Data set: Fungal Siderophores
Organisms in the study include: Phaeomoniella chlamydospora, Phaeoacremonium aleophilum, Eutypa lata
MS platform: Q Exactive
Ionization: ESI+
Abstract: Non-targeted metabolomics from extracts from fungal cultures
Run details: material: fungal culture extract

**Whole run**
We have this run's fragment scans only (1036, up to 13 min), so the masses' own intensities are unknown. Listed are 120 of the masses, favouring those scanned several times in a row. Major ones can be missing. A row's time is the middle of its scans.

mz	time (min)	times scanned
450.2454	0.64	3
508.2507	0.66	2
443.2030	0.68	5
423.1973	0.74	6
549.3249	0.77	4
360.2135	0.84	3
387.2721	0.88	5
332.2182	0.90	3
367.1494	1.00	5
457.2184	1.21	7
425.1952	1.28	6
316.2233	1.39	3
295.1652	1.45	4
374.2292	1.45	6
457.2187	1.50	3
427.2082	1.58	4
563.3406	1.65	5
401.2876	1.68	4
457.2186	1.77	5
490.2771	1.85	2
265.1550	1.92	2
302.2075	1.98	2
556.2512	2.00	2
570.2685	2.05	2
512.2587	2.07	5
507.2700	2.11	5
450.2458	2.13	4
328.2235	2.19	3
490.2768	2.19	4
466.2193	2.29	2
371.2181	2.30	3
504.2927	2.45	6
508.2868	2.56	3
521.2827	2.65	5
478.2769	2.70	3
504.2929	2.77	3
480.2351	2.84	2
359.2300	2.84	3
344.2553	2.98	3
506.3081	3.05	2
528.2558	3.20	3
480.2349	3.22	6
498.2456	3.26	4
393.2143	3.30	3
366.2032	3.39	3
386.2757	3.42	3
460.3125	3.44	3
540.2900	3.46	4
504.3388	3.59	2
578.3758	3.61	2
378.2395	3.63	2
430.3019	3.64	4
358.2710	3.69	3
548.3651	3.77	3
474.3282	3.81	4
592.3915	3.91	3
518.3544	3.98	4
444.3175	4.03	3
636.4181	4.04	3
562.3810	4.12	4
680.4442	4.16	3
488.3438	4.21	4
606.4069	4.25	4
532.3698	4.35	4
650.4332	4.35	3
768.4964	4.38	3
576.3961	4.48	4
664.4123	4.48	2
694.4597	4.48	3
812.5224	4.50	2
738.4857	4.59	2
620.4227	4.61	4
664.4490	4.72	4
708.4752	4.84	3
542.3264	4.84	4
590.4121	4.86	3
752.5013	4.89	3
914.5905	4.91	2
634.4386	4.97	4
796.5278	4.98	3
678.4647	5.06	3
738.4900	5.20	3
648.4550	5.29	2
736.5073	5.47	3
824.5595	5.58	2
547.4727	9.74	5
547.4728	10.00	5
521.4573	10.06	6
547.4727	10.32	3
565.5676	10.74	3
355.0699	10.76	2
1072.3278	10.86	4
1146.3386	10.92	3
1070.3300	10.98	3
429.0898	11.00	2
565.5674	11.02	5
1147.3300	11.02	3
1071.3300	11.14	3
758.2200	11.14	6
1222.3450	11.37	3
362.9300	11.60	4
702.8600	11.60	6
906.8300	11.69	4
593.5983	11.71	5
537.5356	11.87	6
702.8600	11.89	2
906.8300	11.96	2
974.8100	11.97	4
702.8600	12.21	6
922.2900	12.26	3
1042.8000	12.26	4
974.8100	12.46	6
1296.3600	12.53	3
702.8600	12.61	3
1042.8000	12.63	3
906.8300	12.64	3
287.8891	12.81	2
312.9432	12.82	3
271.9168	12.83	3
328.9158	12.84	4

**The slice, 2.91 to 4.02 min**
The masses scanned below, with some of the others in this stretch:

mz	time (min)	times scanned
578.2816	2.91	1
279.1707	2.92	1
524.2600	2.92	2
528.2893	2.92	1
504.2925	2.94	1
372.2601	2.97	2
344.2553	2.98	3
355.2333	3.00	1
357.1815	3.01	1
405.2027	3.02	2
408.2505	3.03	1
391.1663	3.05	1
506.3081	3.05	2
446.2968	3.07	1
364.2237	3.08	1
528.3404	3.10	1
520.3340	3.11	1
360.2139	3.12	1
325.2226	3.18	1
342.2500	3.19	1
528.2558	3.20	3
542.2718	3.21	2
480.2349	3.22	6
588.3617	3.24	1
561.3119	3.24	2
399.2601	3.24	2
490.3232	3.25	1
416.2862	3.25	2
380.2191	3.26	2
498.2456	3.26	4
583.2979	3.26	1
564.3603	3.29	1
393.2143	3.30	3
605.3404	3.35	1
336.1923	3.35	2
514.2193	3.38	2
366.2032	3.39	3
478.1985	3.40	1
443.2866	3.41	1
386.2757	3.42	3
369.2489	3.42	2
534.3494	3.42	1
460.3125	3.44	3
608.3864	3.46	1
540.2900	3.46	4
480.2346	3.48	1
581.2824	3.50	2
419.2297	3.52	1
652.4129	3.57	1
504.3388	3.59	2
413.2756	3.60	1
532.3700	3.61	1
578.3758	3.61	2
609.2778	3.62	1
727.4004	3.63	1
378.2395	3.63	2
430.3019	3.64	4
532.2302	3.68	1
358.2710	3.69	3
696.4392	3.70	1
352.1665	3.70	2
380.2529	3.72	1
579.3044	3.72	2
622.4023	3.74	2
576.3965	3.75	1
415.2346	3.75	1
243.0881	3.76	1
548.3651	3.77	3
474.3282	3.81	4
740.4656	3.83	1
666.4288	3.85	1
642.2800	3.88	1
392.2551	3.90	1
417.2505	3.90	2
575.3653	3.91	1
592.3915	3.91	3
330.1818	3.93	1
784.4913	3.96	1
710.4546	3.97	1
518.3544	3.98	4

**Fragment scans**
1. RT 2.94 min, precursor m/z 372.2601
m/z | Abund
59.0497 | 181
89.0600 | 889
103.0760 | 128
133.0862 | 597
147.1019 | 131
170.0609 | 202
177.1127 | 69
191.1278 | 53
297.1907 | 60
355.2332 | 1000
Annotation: Likely formula C16H34O8 ([M+NH4]+, ion C16H38NO8+).
Chance of each structure for C16H34O8 [M+NH4]+: COCCOCCOCCOCCOCCOCCOCCOC: 0.08; CC(O)COC(C)COCCOCCOCCOCCOCCO (in silico): 0.06; OCCCOCCOCCOCCOCCOCCOCCCO: 0.04; other: 0.82
Peak assignments: 355.2332 C16H35O8+; 297.1907 C13H29O7+; 191.1278 C9H19O4+; 177.1127 C8H17O4+; 147.1019 C7H15O3+; 133.0862 C6H13O3+; 103.0760 C5H11O2+; 89.0600 C4H9O2+; 59.0497 C3H7O+

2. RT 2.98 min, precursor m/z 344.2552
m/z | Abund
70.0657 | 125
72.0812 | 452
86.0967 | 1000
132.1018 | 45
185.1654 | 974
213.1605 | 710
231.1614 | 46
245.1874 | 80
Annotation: Likely formula C17H33N3O4 ([M+H]+, ion C17H34N3O4+).
Chance of each structure for C17H33N3O4 [M+H]+: Val-Ile-Ile, CCC(C)C(NC(=O)C(NC(=O)C(N)C(C)C)C(C)CC)C(=O)O: 0.06; Val-Ile-Leu, CCC(C)C(NC(=O)C(N)C(C)C)C(=O)NC(CC(C)C)C(=O)O: 0.04; Val-Leu-Ile, CCC(C)C(NC(=O)C(CC(C)C)NC(=O)C(N)C(C)C)C(=O)O: 0.03; other: 0.87
Peak assignments: 245.1874 C12H25N2O3+; 213.1605 C11H21N2O2+; 185.1654 C10H21N2O+; 132.1018 C6H14NO2+; 86.0967 C5H12N+; 72.0812 C4H10N+; 70.0657 C4H8N+

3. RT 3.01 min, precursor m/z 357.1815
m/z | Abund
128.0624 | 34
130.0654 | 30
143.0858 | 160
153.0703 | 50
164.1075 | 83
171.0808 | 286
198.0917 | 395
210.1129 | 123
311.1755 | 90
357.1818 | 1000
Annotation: Ion formula C20H25N2O4+; adduct and structure open. Likely class: Carboxylic acids and derivatives.
Peak assignments: 357.1818 C20H25N2O4+ (precursor); 311.1755 C19H23N2O2+; 210.1129 C11H16NO3+; 198.0917 C13H12NO+; 171.0808 C12H11O+; 164.1075 C10H14NO+; 153.0703 C12H9+; 143.0858 C11H11+; 130.0654 C9H8N+

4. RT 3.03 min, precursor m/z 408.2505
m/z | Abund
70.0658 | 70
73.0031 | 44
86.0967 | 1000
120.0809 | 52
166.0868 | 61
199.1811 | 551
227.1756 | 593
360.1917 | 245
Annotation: [M+H]+ of C21H33N3O5; a weak lead is Ile-Ile-Tyr, CCC(C)C(N)C(=O)NC(C(=O)NC(Cc1ccc(O)cc1)C(=O)O)C(C)CC or something close to it.
Chance of each structure for C21H33N3O5 [M+H]+: Ile-Ile-Tyr, CCC(C)C(N)C(=O)NC(C(=O)NC(Cc1ccc(O)cc1)C(=O)O)C(C)CC: 0.13; Ile-Leu-Tyr, CCC(C)C(N)C(=O)NC(CC(C)C)C(=O)NC(Cc1ccc(O)cc1)C(=O)O: 0.08; Leu-Leu-Tyr, CC(C)CC(N)C(=O)NC(CC(C)C)C(=O)NC(Cc1ccc(O)cc1)C(=O)O: 0.06; Leu-Ile-Tyr, CCC(C)C(NC(=O)C(N)CC(C)C)C(=O)NC(Cc1ccc(O)cc1)C(=O)O: 0.06; other: 0.67
Peak assignments: 360.1917 C19H26N3O4+; 227.1756 C12H23N2O2+; 199.1811 C11H23N2O+; 166.0868 C9H12NO2+; 120.0809 C8H10N+; 86.0967 C5H12N+; 70.0658 C4H8N+

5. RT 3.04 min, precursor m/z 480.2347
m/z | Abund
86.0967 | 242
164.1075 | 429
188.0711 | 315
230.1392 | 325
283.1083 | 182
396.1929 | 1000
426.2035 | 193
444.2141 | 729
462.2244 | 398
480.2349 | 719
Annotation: Likely formula C23H33N3O8 ([M+H]+, ion C23H34N3O8+).
Chance of each structure for C23H33N3O8 [M+H]+: CC(C)CC(NCC(=O)C(O)C(O)C(O)CO)C(=O)NC(Cc1c[nH]c2ccccc12)C(=O)O (in silico): 0.12; other: 0.88
Peak assignments: 480.2349 C23H34N3O8+ (precursor); 462.2244 C23H32N3O7+; 444.2141 C23H30N3O6+; 426.2035 C23H28N3O5+; 396.1929 C22H26N3O4+; 230.1392 C11H20NO4+; 188.0711 C11H10NO2+; 164.1075 C10H14NO+; 86.0967 C5H12N+

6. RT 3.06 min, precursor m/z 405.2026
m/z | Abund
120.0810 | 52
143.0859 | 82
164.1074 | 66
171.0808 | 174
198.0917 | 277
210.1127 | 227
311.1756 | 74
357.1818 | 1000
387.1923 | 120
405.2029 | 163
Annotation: Ion formula C21H29N2O6+; adduct and structure open. Likely class: Carboxylic acids and derivatives.
Peak assignments: 405.2029 C21H29N2O6+ (precursor); 387.1923 C21H27N2O5+; 357.1818 C20H25N2O4+; 311.1756 C19H23N2O2+; 210.1127 C11H16NO3+; 198.0917 C13H12NO+; 171.0808 C12H11O+; 164.1074 C10H14NO+; 143.0859 C11H11+; 120.0810 C8H10N+

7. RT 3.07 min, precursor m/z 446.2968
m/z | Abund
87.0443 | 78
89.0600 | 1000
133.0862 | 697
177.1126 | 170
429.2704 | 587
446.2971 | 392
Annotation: Likely formula C19H40O10 ([M+NH4]+, ion C19H44NO10+).
Chance of each structure for C19H40O10 [M+NH4]+: CC(O)COCCOCCOCCOCCOCCOCCOCCOCCO: 0.27; CC(CO)OCCOCCOCCOCCOCCOCCOCCOCCO (in silico): 0.09; nonaethylene glycol monomethyl ether, COCCOCCOCCOCCOCCOCCOCCOCCOCCO: 0.07; OCCCOCCOCCOCCOCCOCCOCCOCCOCCO (in silico): 0.04; other: 0.53
Peak assignments: 446.2971 C19H44NO10+ (precursor); 429.2704 C19H41O10+; 177.1126 C8H17O4+; 133.0862 C6H13O3+; 89.0600 C4H9O2+; 87.0443 C4H7O2+

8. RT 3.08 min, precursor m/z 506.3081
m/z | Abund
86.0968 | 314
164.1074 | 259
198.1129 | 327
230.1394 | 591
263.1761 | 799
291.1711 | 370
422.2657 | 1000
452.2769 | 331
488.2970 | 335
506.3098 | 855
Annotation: Tentative composition C23H44N3O9+. This scan alone may not settle the call.
Peak assignments: 506.3098 C23H44N3O9+ (precursor); 488.2970 C23H42N3O8+; 452.2769 C23H38N3O6+; 422.2657 C22H36N3O5+; 263.1761 C15H23N2O2+; 230.1394 C11H20NO4+; 198.1129 C10H16NO3+; 164.1074 C10H14NO+; 86.0968 C5H12N+

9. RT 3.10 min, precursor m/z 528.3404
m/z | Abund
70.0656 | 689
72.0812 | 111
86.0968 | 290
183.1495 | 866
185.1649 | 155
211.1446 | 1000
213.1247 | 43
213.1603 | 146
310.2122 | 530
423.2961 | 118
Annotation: Likely formula C25H45N5O7 ([M+H]+, ion C25H46N5O7+). Likely class: Polypeptides.
Peak assignments: 423.2961 C22H39N4O4+; 310.2122 C16H28N3O3+; 213.1603 C11H21N2O2+; 213.1247 C10H17N2O3+; 211.1446 C11H19N2O2+; 185.1649 C10H21N2O+; 183.1495 C10H19N2O+; 86.0968 C5H12N+; 72.0812 C4H10N+; 70.0656 C4H8N+

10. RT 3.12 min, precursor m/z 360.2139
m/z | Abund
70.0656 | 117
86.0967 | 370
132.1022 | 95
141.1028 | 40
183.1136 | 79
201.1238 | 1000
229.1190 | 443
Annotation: [M+H]+ of C16H29N3O6; a weak lead is Asp-Ile-Ile, CCC(C)C(NC(=O)C(NC(=O)C(N)CC(=O)O)C(C)CC)C(=O)O or something close to it.
Peak assignments: 229.1190 C10H17N2O4+; 201.1238 C9H17N2O3+; 183.1136 C9H15N2O2+; 141.1028 C7H13N2O+; 132.1022 C6H14NO2+; 86.0967 C5H12N+; 70.0656 C4H8N+

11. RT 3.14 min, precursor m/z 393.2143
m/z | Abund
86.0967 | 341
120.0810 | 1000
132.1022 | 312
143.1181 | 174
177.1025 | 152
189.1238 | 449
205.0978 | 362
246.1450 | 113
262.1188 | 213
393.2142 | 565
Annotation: Likely formula C19H28N4O5 ([M+H]+, ion C19H29N4O5+).
Peak assignments: 393.2142 C19H29N4O5+ (precursor); 262.1188 C13H16N3O3+; 246.1450 C10H20N3O4+; 205.0978 C11H13N2O2+; 189.1238 C8H17N2O3+; 177.1025 C10H13N2O+; 143.1181 C7H15N2O+; 132.1022 C6H14NO2+; 120.0810 C8H10N+; 86.0967 C5H12N+

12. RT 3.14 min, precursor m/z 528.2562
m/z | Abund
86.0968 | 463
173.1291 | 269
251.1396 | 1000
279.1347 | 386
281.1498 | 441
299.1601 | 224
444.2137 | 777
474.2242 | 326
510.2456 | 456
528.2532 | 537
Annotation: Likely formula C24H37N3O10 ([M+H]+, ion C24H38N3O10+).
Peak assignments: 528.2532 C24H38N3O10+ (precursor); 510.2456 C24H36N3O9+; 474.2242 C24H32N3O7+; 444.2137 C23H30N3O6+; 299.1601 C14H23N2O5+; 281.1498 C14H21N2O4+; 279.1347 C14H19N2O4+; 251.1396 C13H19N2O3+; 173.1291 C8H17N2O2+; 86.0968 C5H12N+

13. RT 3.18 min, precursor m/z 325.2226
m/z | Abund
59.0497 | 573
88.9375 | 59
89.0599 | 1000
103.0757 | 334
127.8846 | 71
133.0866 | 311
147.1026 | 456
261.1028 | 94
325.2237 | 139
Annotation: Likely formula C15H32O7 ([M+H]+, ion C15H33O7+).
Chance of each structure for C15H32O7 [M+H]+: OCCCOCCCOCCCOCCOCCOCCO (in silico): 0.06; CCOCCOCCOCCOCCOCCOCCOC: 0.05; COCCOCCCOCCOCCOCCOCCOC (in silico): 0.03; other: 0.86
Peak assignments: 325.2237 C15H33O7+ (precursor); 147.1026 C7H15O3+; 133.0866 C6H13O3+; 103.0757 C5H11O2+; 89.0599 C4H9O2+; 59.0497 C3H7O+

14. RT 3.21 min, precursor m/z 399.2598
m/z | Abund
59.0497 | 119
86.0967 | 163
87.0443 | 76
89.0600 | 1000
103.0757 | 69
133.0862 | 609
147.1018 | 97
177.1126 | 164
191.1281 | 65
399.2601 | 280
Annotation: The ion is best explained as C18H39O9+.
Peak assignments: 399.2601 C18H39O9+ (precursor); 191.1281 C9H19O4+; 177.1126 C8H17O4+; 147.1018 C7H15O3+; 133.0862 C6H13O3+; 103.0757 C5H11O2+; 89.0600 C4H9O2+; 87.0443 C4H7O2+; 59.0497 C3H7O+

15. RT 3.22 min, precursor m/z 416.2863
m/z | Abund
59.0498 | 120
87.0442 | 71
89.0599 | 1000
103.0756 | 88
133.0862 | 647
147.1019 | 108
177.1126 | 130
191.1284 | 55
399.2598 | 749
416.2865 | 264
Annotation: Likely formula C18H38O9 ([M+NH4]+, ion C18H42NO9+).
Chance of each structure for C18H38O9 [M+NH4]+: CC(O)COC(C)COCCOCCOCCOCCOCCOCCO (in silico): 0.13; COCCOCCOCCOCCOCCOCCOCCOCCCO: 0.05; COCCOCCOCCOCCOCCOCCOCCOCCOC: 0.05; CC(CO)OCC(C)OCCOCCOCCOCCOCCOCCO (in silico): 0.03; other: 0.74
Peak assignments: 416.2865 C18H42NO9+ (precursor); 399.2598 C18H39O9+; 191.1284 C9H19O4+; 177.1126 C8H17O4+; 147.1019 C7H15O3+; 133.0862 C6H13O3+; 103.0756 C5H11O2+; 89.0599 C4H9O2+; 87.0442 C4H7O2+; 59.0498 C3H7O+

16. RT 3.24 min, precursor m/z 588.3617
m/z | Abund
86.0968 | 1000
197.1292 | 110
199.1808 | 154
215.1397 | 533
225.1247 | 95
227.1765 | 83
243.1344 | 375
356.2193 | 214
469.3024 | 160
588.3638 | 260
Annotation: Likely formula C27H49N5O9 ([M+H]+, ion C27H50N5O9+).
Peak assignments: 588.3638 C27H50N5O9+ (precursor); 469.3024 C23H41N4O6+; 356.2193 C17H30N3O5+; 243.1344 C11H19N2O4+; 227.1765 C12H23N2O2+; 225.1247 C11H17N2O3+; 215.1397 C10H19N2O3+; 199.1808 C11H23N2O+; 197.1292 C10H17N2O2+; 86.0968 C5H12N+

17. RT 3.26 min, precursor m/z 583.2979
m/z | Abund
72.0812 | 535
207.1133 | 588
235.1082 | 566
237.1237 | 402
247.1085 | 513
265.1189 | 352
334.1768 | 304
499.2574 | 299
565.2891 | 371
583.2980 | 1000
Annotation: Ion formula C27H43N4O10+; adduct and structure open. Another ion of the same compound would help confirm this.
Peak assignments: 583.2980 C27H43N4O10+ (precursor); 565.2891 C27H41N4O9+; 499.2574 C26H35N4O6+; 334.1768 C17H24N3O4+; 265.1189 C13H17N2O4+; 247.1085 C13H15N2O3+; 237.1237 C12H17N2O3+; 235.1082 C12H15N2O3+; 207.1133 C11H15N2O2+; 72.0812 C4H10N+

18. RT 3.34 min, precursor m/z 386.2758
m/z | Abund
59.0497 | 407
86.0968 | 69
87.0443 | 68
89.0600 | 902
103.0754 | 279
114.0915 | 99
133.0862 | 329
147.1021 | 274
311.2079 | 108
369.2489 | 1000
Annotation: Likely formula C17H36O8 ([M+NH4]+, ion C17H40NO8+).
Peak assignments: 369.2489 C17H37O8+; 311.2079 C14H31O7+; 147.1021 C7H15O3+; 133.0862 C6H13O3+; 103.0754 C5H11O2+; 89.0600 C4H9O2+; 87.0443 C4H7O2+; 59.0497 C3H7O+

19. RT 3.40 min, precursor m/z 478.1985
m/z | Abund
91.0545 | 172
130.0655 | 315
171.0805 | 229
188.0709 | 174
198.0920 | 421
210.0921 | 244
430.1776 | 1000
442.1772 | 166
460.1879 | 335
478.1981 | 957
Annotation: Ion formula C26H28N3O6+; adduct and structure open.
Peak assignments: 478.1981 C26H28N3O6+ (precursor); 460.1879 C26H26N3O5+; 442.1772 C26H24N3O4+; 430.1776 C25H24N3O4+; 210.0921 C14H12NO+; 198.0920 C13H12NO+; 188.0709 C11H10NO2+; 171.0805 C12H11O+; 130.0655 C9H8N+; 91.0545 C7H7+

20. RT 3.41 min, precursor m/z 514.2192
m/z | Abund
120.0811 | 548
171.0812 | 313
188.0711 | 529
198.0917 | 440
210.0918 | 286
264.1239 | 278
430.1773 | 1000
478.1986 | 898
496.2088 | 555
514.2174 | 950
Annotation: Likely formula C26H31N3O8 ([M+H]+, ion C26H32N3O8+).
Chance of each structure for C26H31N3O8 [M+H]+: O=C(O)C(Cc1c[nH]c2ccccc12)NC(=O)C(Cc1ccccc1)NCC(=O)C(O)C(O)C(O)CO (in silico): 0.15; other: 0.85
Peak assignments: 514.2174 C26H32N3O8+ (precursor); 496.2088 C26H30N3O7+; 478.1986 C26H28N3O6+; 430.1773 C25H24N3O4+; 264.1239 C14H18NO4+; 210.0918 C14H12NO+; 198.0917 C13H12NO+; 188.0711 C11H10NO2+; 171.0812 C12H11O+; 120.0811 C8H10N+

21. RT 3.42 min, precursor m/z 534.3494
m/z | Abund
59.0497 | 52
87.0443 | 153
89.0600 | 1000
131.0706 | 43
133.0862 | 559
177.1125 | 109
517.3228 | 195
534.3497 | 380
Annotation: Likely formula C23H48O12 ([M+NH4]+, ion C23H52NO12+).
Peak assignments: 534.3497 C23H52NO12+ (precursor); 517.3228 C23H49O12+; 177.1125 C8H17O4+; 133.0862 C6H13O3+; 131.0706 C6H11O3+; 89.0600 C4H9O2+; 87.0443 C4H7O2+; 59.0497 C3H7O+

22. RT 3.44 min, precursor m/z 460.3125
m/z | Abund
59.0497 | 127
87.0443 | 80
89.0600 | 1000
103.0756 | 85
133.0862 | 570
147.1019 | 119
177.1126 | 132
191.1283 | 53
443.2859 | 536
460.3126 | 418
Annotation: Likely formula C20H42O10 ([M+NH4]+, ion C20H46NO10+).
Chance of each structure for C20H42O10 [M+NH4]+: CC(O)COC(C)COCCOCCOCCOCCOCCOCCOCCO (in silico): 0.09; CC(CO)OCC(C)OCCOCCOCCOCCOCCOCCOCCO (in silico): 0.06; other: 0.85
Peak assignments: 460.3126 C20H46NO10+ (precursor); 443.2859 C20H43O10+; 191.1283 C9H19O4+; 177.1126 C8H17O4+; 147.1019 C7H15O3+; 133.0862 C6H13O3+; 103.0756 C5H11O2+; 89.0600 C4H9O2+; 87.0443 C4H7O2+; 59.0497 C3H7O+

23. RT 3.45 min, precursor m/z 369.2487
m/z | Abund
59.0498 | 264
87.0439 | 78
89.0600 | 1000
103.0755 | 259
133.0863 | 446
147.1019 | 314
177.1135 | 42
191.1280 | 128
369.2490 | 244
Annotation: Elutes with scan 18, and the two masses fit one molecule, C17H36O8, as [M+NH4]+ there and [M+H]+ here. The ion is then C17H37O8+.
Peak assignments: 369.2490 C17H37O8+ (precursor); 191.1280 C9H19O4+; 177.1135 C8H17O4+; 147.1019 C7H15O3+; 133.0863 C6H13O3+; 103.0755 C5H11O2+; 89.0600 C4H9O2+; 87.0439 C4H7O2+; 59.0498 C3H7O+

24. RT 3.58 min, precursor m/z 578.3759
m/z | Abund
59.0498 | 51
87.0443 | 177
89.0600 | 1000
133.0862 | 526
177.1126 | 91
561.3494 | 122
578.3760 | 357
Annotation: Likely formula C25H52O13 ([M+NH4]+, ion C25H56NO13+). Likely class: Organooxygen compounds.
Peak assignments: 578.3760 C25H56NO13+ (precursor); 561.3494 C25H53O13+; 177.1126 C8H17O4+; 133.0862 C6H13O3+; 89.0600 C4H9O2+; 87.0443 C4H7O2+; 59.0498 C3H7O+

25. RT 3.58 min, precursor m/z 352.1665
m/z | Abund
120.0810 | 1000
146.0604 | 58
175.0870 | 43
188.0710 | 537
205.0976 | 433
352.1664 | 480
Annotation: Level 2: H-phe-trp-oh | C20H21N3O3 | [M+H]+ | NC(Cc1ccccc1)C(=O)NC(Cc1c[nH]c2ccccc12)C(=O)O.
Peak assignments: 352.1664 C20H22N3O3+ (precursor); 205.0976 C11H13N2O2+ from *NC(Cc1c[nH]c2ccccc12)C(=O)O; 188.0710 C11H10NO2+ from *C(Cc1c[nH]c2ccccc12)C(=O)O; 175.0870 C10H11N2O+; 146.0604 C9H8NO+; 120.0810 C8H10N+ phenylalanine immonium

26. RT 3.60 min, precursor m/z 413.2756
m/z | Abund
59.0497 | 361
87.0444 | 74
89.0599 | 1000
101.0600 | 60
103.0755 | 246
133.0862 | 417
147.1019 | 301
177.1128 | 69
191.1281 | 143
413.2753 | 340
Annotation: Likely formula C19H40O9 ([M+H]+, ion C19H41O9+). Likely class: Organooxygen compounds.
Peak assignments: 413.2753 C19H41O9+ (precursor); 191.1281 C9H19O4+; 177.1128 C8H17O4+; 147.1019 C7H15O3+; 133.0862 C6H13O3+; 103.0755 C5H11O2+; 101.0600 C5H9O2+; 89.0599 C4H9O2+; 87.0444 C4H7O2+; 59.0497 C3H7O+

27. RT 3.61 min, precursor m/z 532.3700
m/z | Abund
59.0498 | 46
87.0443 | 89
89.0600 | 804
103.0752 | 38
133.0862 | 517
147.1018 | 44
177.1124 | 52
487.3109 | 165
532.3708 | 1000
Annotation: Likely formula C24H50O11 ([M+NH4]+, ion C24H54NO11+).
Chance of each structure for C24H50O11 [M+NH4]+: CC(CO)OCC(C)OCC(C)OCC(C)OCCOCCOCCOCCOCCOCCO (in silico): 0.08; CCCCOCCOCCOCCOCCOCCOCCOCCOCCOCCOCCO: 0.08; CCC(C)OCCOCCOCCOCCOCCOCCOCCOCCOCCOCCO: 0.04; other: 0.80
Peak assignments: 532.3708 C24H54NO11+ (precursor); 487.3109 C22H47O11+; 177.1124 C8H17O4+; 147.1018 C7H15O3+; 133.0862 C6H13O3+; 103.0752 C5H11O2+; 89.0600 C4H9O2+; 87.0443 C4H7O2+; 59.0498 C3H7O+

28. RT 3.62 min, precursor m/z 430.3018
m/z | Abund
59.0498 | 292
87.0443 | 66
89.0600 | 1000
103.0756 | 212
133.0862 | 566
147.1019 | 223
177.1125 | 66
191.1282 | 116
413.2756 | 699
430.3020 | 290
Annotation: Elutes with scan 26, and together they fit one molecule, C19H40O9, as [M+H]+ there and [M+NH4]+ here. The ion is then C19H44NO9+.
Peak assignments: 430.3020 C19H44NO9+ (precursor); 413.2756 C19H41O9+; 191.1282 C9H19O4+; 177.1125 C8H17O4+; 147.1019 C7H15O3+; 133.0862 C6H13O3+; 103.0756 C5H11O2+; 89.0600 C4H9O2+; 87.0443 C4H7O2+; 59.0498 C3H7O+

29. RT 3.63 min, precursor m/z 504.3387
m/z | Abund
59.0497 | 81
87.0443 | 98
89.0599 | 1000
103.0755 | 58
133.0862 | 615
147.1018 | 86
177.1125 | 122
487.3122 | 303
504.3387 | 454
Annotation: Likely formula C22H46O11 ([M+NH4]+, ion C22H50NO11+).
Chance of each structure for C22H46O11 [M+NH4]+: CC(O)COC(C)COCCOCCOCCOCCOCCOCCOCCOCCO (in silico): 0.08; COCCOCCOCCOCCOCCOCCOCCOCCOCCOCCOC: 0.08; COCCOCCOCCOCCOCCOCCOCCOCCOCCOCCCO: 0.03; other: 0.81
Peak assignments: 504.3387 C22H50NO11+ (precursor); 487.3122 C22H47O11+; 177.1125 C8H17O4+; 147.1018 C7H15O3+; 133.0862 C6H13O3+; 103.0755 C5H11O2+; 89.0599 C4H9O2+; 87.0443 C4H7O2+; 59.0497 C3H7O+

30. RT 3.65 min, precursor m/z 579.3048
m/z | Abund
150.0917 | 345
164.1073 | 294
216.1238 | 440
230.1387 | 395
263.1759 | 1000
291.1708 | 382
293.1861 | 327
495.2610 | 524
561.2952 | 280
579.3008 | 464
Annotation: Likely formula C28H42N4O9 ([M+H]+, ion C28H43N4O9+).
Peak assignments: 579.3008 C28H43N4O9+ (precursor); 561.2952 C28H41N4O8+; 293.1861 C16H25N2O3+; 291.1708 C16H23N2O3+; 263.1759 C15H23N2O2+; 230.1387 C11H20NO4+; 216.1238 C10H18NO4+; 164.1073 C10H14NO+; 150.0917 C9H12NO+

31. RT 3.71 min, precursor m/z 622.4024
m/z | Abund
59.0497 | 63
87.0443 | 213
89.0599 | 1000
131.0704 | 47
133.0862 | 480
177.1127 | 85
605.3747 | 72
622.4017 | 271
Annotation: Likely formula C27H56O14 ([M+NH4]+, ion C27H60NO14+).
Peak assignments: 622.4017 C27H60NO14+ (precursor); 605.3747 C27H57O14+; 177.1127 C8H17O4+; 133.0862 C6H13O3+; 131.0704 C6H11O3+; 89.0599 C4H9O2+; 87.0443 C4H7O2+; 59.0497 C3H7O+

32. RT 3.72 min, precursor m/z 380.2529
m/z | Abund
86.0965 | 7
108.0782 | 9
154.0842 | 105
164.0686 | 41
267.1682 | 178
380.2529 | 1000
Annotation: Likely formula C18H35N3O4 ([M+Na]+, ion C18H35N3NaO4+).
Chance of each structure for C18H35N3O4 [M+Na]+: Leu-Ile-Ile, CCC(C)C(NC(=O)C(NC(=O)C(N)CC(C)C)C(C)CC)C(=O)O: 0.04; Leu-Leu-Ile, CCC(C)C(NC(=O)C(CC(C)C)NC(=O)C(N)CC(C)C)C(=O)O: 0.04; Leu-leu-leu, CC(C)CC(N)C(=O)NC(CC(C)C)C(=O)NC(CC(C)C)C(=O)O: 0.04; Ile-Leu-Ile, CCC(C)C(N)C(=O)NC(CC(C)C)C(=O)NC(C(=O)O)C(C)CC: 0.03; other: 0.85
Peak assignments: 380.2529 C18H35N3NaO4+ (precursor); 267.1682 C12H24N2NaO3+; 164.0686 C7H11NNaO2+; 154.0842 C6H13NNaO2+; 108.0782 C5H11NNa+; 86.0965 C5H12N+

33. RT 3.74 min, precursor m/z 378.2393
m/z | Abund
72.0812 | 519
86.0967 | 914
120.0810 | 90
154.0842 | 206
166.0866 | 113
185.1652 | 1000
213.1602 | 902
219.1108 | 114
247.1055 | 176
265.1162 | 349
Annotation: Likely formula C20H31N3O4 ([M+H]+, ion C20H32N3O4+).
Chance of each structure for C20H31N3O4 [M+H]+: Ile-Val-Phe, CCC(C)C(N)C(=O)NC(C(=O)NC(Cc1ccccc1)C(=O)O)C(C)C: 0.44; Leu-Val-Phe, CC(C)CC(N)C(=O)NC(C(=O)NC(Cc1ccccc1)C(=O)O)C(C)C: 0.04; Val-Ile-Phe, CCC(C)C(NC(=O)C(N)C(C)C)C(=O)NC(Cc1ccccc1)C(=O)O: 0.03; other: 0.49
Peak assignments: 213.1602 C11H21N2O2+; 185.1652 C10H21N2O+; 166.0866 C9H12NO2+; 120.0810 C8H10N+; 86.0967 C5H12N+; 72.0812 C4H10N+

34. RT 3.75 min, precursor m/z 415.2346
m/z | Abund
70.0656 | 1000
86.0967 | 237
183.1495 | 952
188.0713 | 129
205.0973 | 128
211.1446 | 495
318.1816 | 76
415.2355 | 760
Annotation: Likely formula C22H30N4O4 ([M+H]+, ion C22H31N4O4+).
Chance of each structure for C22H30N4O4 [M+H]+: CC(C)CC(NC(=O)C1CCCN1)C(=O)NC(Cc1c[nH]c2ccccc12)C(=O)O: 0.23; CCC(C)C(NC(=O)C1CCCN1)C(=O)NC(Cc1c[nH]c2ccccc12)C(=O)O: 0.10; other: 0.67
Peak assignments: 415.2355 C22H31N4O4+ (precursor); 318.1816 C17H24N3O3+; 211.1446 C11H19N2O2+; 205.0973 C11H13N2O2+; 188.0713 C11H10NO2+; 183.1495 C10H19N2O+; 86.0967 C5H12N+; 70.0656 C4H8N+

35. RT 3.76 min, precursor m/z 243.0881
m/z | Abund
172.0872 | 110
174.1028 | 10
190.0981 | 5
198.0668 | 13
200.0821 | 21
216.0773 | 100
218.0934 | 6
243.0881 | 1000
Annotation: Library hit: lumichrome; C12H10N4O2; [M+H]+; Cc1cc2nc3nc(O)nc(O)c3nc2cc1C.
Peak assignments: 243.0881 C12H11N4O2+ (precursor); 216.0773 C11H10N3O2+; 200.0821 C11H10N3O+; 198.0668 C11H8N3O+; 172.0872 C10H10N3+

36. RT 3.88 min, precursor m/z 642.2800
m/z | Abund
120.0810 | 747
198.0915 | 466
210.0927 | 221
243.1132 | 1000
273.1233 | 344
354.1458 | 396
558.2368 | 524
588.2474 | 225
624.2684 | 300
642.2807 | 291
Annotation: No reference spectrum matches. Candidate ion formulas, none certain: C34H41N3NaO8+, score 0.75. Top candidate: [M+Na]+ of C34H41N3O8. Under C34H41N3NaO8+: assigned product ions: 624.2684 C34H39N3NaO7+, 354.1458 C19H20N3O4+, 273.1233 C15H17N2O3+, 243.1132 C14H15N2O2+, 210.0927 C14H12NO+, 198.0915 C13H12NO+, 120.0810 C8H10N+. Precursor loses H2O to 624.2684, 3 H2O to 588.2474.

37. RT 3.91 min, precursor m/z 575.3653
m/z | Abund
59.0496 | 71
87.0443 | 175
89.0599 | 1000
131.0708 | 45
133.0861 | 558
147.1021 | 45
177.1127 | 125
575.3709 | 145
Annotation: [M+H]+ of C26H54O13; a weak lead is OCCOCCOCCOCCOCCOCCCCOCCOCCOCCOCCOCCOCCO or something close to it.
Peak assignments: 575.3709 C26H55O13+ (precursor); 177.1127 C8H17O4+; 147.1021 C7H15O3+; 133.0861 C6H13O3+; 131.0708 C6H11O3+; 89.0599 C4H9O2+; 87.0443 C4H7O2+; 59.0496 C3H7O+

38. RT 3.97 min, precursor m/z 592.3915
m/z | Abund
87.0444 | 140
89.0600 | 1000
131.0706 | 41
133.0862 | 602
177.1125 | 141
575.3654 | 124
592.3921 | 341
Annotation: Elutes with scan 37, and the two masses fit one molecule, C26H54O13, as [M+H]+ there and [M+NH4]+ here. The ion is then C26H58NO13+.
Chance of each structure for C26H54O13 [M+NH4]+: CCOCCOCCOCCOCCOCCOCCOCCOCCOCCOCCOCCOCCO: 0.16; OCCOCCOCCOCCOCCOCCCCOCCOCCOCCOCCOCCOCCO: 0.09; other: 0.75
Peak assignments: 592.3921 C26H58NO13+ (precursor); 575.3654 C26H55O13+; 177.1125 C8H17O4+; 133.0862 C6H13O3+; 131.0706 C6H11O3+; 89.0600 C4H9O2+; 87.0444 C4H7O2+

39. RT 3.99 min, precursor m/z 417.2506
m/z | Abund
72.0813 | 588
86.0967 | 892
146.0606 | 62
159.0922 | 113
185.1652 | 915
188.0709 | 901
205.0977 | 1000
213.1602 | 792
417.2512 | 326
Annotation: [M+H]+ of C22H32N4O4; a weak lead is CCC(C)C(N)C(=O)NC(C(=O)NC(Cc1c[nH]c2ccccc12)C(=O)O)C(C)C or something close to it.
Peak assignments: 417.2512 C22H33N4O4+ (precursor); 213.1602 C11H21N2O2+; 205.0977 C11H13N2O2+; 188.0709 C11H10NO2+; 185.1652 C10H21N2O+; 159.0922 C10H11N2+; 146.0606 C9H8NO+; 86.0967 C5H12N+; 72.0813 C4H10N+

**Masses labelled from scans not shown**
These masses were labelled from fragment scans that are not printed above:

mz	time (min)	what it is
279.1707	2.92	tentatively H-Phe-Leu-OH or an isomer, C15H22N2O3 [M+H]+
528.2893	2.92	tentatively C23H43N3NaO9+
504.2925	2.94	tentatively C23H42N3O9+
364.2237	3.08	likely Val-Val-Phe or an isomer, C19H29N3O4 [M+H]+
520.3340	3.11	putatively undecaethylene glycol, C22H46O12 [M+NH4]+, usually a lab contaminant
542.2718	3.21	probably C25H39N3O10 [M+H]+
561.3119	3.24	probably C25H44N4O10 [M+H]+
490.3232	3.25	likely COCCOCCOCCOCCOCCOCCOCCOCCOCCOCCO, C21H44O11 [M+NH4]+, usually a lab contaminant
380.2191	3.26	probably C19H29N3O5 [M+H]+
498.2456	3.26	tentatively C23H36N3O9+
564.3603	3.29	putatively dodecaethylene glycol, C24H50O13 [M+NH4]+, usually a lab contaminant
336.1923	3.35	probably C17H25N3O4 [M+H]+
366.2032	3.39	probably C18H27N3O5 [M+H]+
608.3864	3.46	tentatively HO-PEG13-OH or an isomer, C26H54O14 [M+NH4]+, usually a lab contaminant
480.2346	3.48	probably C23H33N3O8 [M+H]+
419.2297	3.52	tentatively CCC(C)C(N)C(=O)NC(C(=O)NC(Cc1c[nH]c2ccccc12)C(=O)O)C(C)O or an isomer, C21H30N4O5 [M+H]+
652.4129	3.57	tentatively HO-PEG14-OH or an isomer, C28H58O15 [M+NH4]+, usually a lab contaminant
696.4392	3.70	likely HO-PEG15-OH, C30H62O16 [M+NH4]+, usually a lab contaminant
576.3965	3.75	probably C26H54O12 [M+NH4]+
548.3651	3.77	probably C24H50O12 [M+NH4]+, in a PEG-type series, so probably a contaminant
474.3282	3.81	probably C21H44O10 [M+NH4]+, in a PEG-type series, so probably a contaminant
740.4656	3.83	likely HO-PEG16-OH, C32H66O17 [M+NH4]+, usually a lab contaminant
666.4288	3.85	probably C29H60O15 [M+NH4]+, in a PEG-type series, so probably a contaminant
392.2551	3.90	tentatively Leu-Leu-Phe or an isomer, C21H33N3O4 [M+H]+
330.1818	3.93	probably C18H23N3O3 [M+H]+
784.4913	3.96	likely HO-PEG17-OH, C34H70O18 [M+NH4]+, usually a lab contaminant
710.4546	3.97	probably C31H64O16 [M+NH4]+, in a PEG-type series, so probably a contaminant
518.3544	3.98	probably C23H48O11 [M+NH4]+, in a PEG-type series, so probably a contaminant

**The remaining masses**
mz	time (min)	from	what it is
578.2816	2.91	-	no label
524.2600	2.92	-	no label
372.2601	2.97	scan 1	probably C16H34O8 [M+NH4]+, in a PEG-type series, so probably a contaminant
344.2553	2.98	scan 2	probably C17H33N3O4 [M+H]+
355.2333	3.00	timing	probably [M+H]+ of the molecule that gives 372.2601 (C16H34O8), in a PEG-type series, so probably a contaminant
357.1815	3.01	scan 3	C20H25N2O4+
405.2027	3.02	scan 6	C21H29N2O6+
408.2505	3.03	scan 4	tentatively Ile-Ile-Tyr or an isomer, C21H33N3O5 [M+H]+
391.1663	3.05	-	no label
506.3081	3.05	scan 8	tentatively C23H44N3O9+
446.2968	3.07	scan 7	probably C19H40O10 [M+NH4]+, in a PEG-type series, so probably a contaminant
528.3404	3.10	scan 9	probably C25H45N5O7 [M+H]+
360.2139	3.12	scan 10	tentatively Asp-Ile-Ile or an isomer, C16H29N3O6 [M+H]+
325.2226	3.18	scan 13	probably C15H32O7 [M+H]+
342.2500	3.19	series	probably a PEG-type polymer or detergent, in a series 44.026 Da apart in neutral mass
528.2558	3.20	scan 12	probably C24H37N3O10 [M+H]+
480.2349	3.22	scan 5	probably C23H33N3O8 [M+H]+
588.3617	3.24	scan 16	probably C27H49N5O9 [M+H]+
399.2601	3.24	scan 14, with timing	probably [M+H]+ of the molecule that gives 416.2862 (C18H38O9), in a PEG-type series, so probably a contaminant
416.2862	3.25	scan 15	probably C18H38O9 [M+NH4]+, in a PEG-type series, so probably a contaminant
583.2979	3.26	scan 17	probably C27H43N4O10+
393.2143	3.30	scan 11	probably C19H28N4O5 [M+H]+
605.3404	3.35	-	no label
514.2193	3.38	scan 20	probably C26H31N3O8 [M+H]+
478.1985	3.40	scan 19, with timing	probably [M+H-2H2O]+ of the molecule that gives 514.2193 (C26H31N3O8)
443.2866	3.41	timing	probably [M+H]+ of the molecule that gives 460.3125 (C20H42O10), in a PEG-type series, so probably a contaminant
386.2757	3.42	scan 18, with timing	probably [M+NH4]+ of the molecule that gives 369.2489 (C17H36O8)
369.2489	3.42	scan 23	probably C17H36O8 [M+H]+
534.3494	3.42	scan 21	probably C23H48O12 [M+NH4]+, in a PEG-type series, so probably a contaminant
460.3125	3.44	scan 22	probably C20H42O10 [M+NH4]+, in a PEG-type series, so probably a contaminant
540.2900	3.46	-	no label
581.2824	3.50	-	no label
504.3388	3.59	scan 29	probably C22H46O11 [M+NH4]+, in a PEG-type series, so probably a contaminant
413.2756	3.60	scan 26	probably C19H40O9 [M+H]+
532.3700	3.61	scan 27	probably C24H50O11 [M+NH4]+
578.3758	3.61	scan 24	probably C25H52O13 [M+NH4]+, in a PEG-type series, so probably a contaminant
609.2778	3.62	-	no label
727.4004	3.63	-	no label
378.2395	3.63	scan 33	probably C20H31N3O4 [M+H]+
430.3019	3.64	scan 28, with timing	probably [M+NH4]+ of the molecule that gives 413.2756 (C19H40O9)
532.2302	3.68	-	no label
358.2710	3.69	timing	probably [M+H]+ of the molecule that gives 380.2529 (C18H35N3O4)
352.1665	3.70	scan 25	putatively H-phe-trp-oh, C20H21N3O3 [M+H]+
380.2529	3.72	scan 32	probably C18H35N3O4 [M+Na]+
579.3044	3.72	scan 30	probably C28H42N4O9 [M+H]+
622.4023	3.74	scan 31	probably C27H56O14 [M+NH4]+, in a PEG-type series, so probably a contaminant
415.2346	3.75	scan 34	probably C22H30N4O4 [M+H]+
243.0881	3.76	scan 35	putatively lumichrome, C12H10N4O2 [M+H]+
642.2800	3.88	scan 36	no label
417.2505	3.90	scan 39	tentatively CCC(C)C(N)C(=O)NC(C(=O)NC(Cc1c[nH]c2ccccc12)C(=O)O)C(C)C or an isomer, C22H32N4O4 [M+H]+
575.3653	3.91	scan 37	tentatively OCCOCCOCCOCCOCCOCCCCOCCOCCOCCOCCOCCOCCO or an isomer, C26H54O13 [M+H]+, usually a lab contaminant
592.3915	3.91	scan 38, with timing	probably [M+NH4]+ of the molecule that gives 575.3653 (tentatively OCCOCCOCCOCCOCCOCCCCOCCOCCOCCOCCOCCOCCO or an isomer), usually a lab contaminant

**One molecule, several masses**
- At 2.97 min, 2 masses probably come from one molecule, C16H34O8, in a PEG-type series, so probably a contaminant: 372.2601 [M+NH4]+ and 355.2333 [M+H]+.
- At 3.25 min, 2 masses probably come from one molecule, C18H38O9, in a PEG-type series, so probably a contaminant: 416.2862 [M+NH4]+ and 399.2601 [M+H]+.
- At 3.38 min, 2 masses probably come from one molecule, C26H31N3O8: 514.2193 [M+H]+ and 478.1985 [M+H-2H2O]+.
- At 3.42 min, 2 masses probably come from one molecule, C17H36O8: 369.2489 [M+H]+ and 386.2757 [M+NH4]+.
- At 3.44 min, 2 masses probably come from one molecule, C20H42O10, in a PEG-type series, so probably a contaminant: 460.3125 [M+NH4]+ and 443.2866 [M+H]+.
- At 3.60 min, 2 masses probably come from one molecule, C19H40O9: 413.2756 [M+H]+ and 430.3019 [M+NH4]+.
- At 3.72 min, 2 masses probably come from one molecule, C18H35N3O4: 380.2529 [M+Na]+ and 358.2710 [M+H]+.
- At 3.91 min, 2 masses probably come from one molecule, tentatively OCCOCCOCCOCCOCCOCCCCOCCOCCOCCOCCOCCOCCO or an isomer (C26H54O13), usually a lab contaminant: 575.3653 [M+H]+ and 592.3915 [M+NH4]+.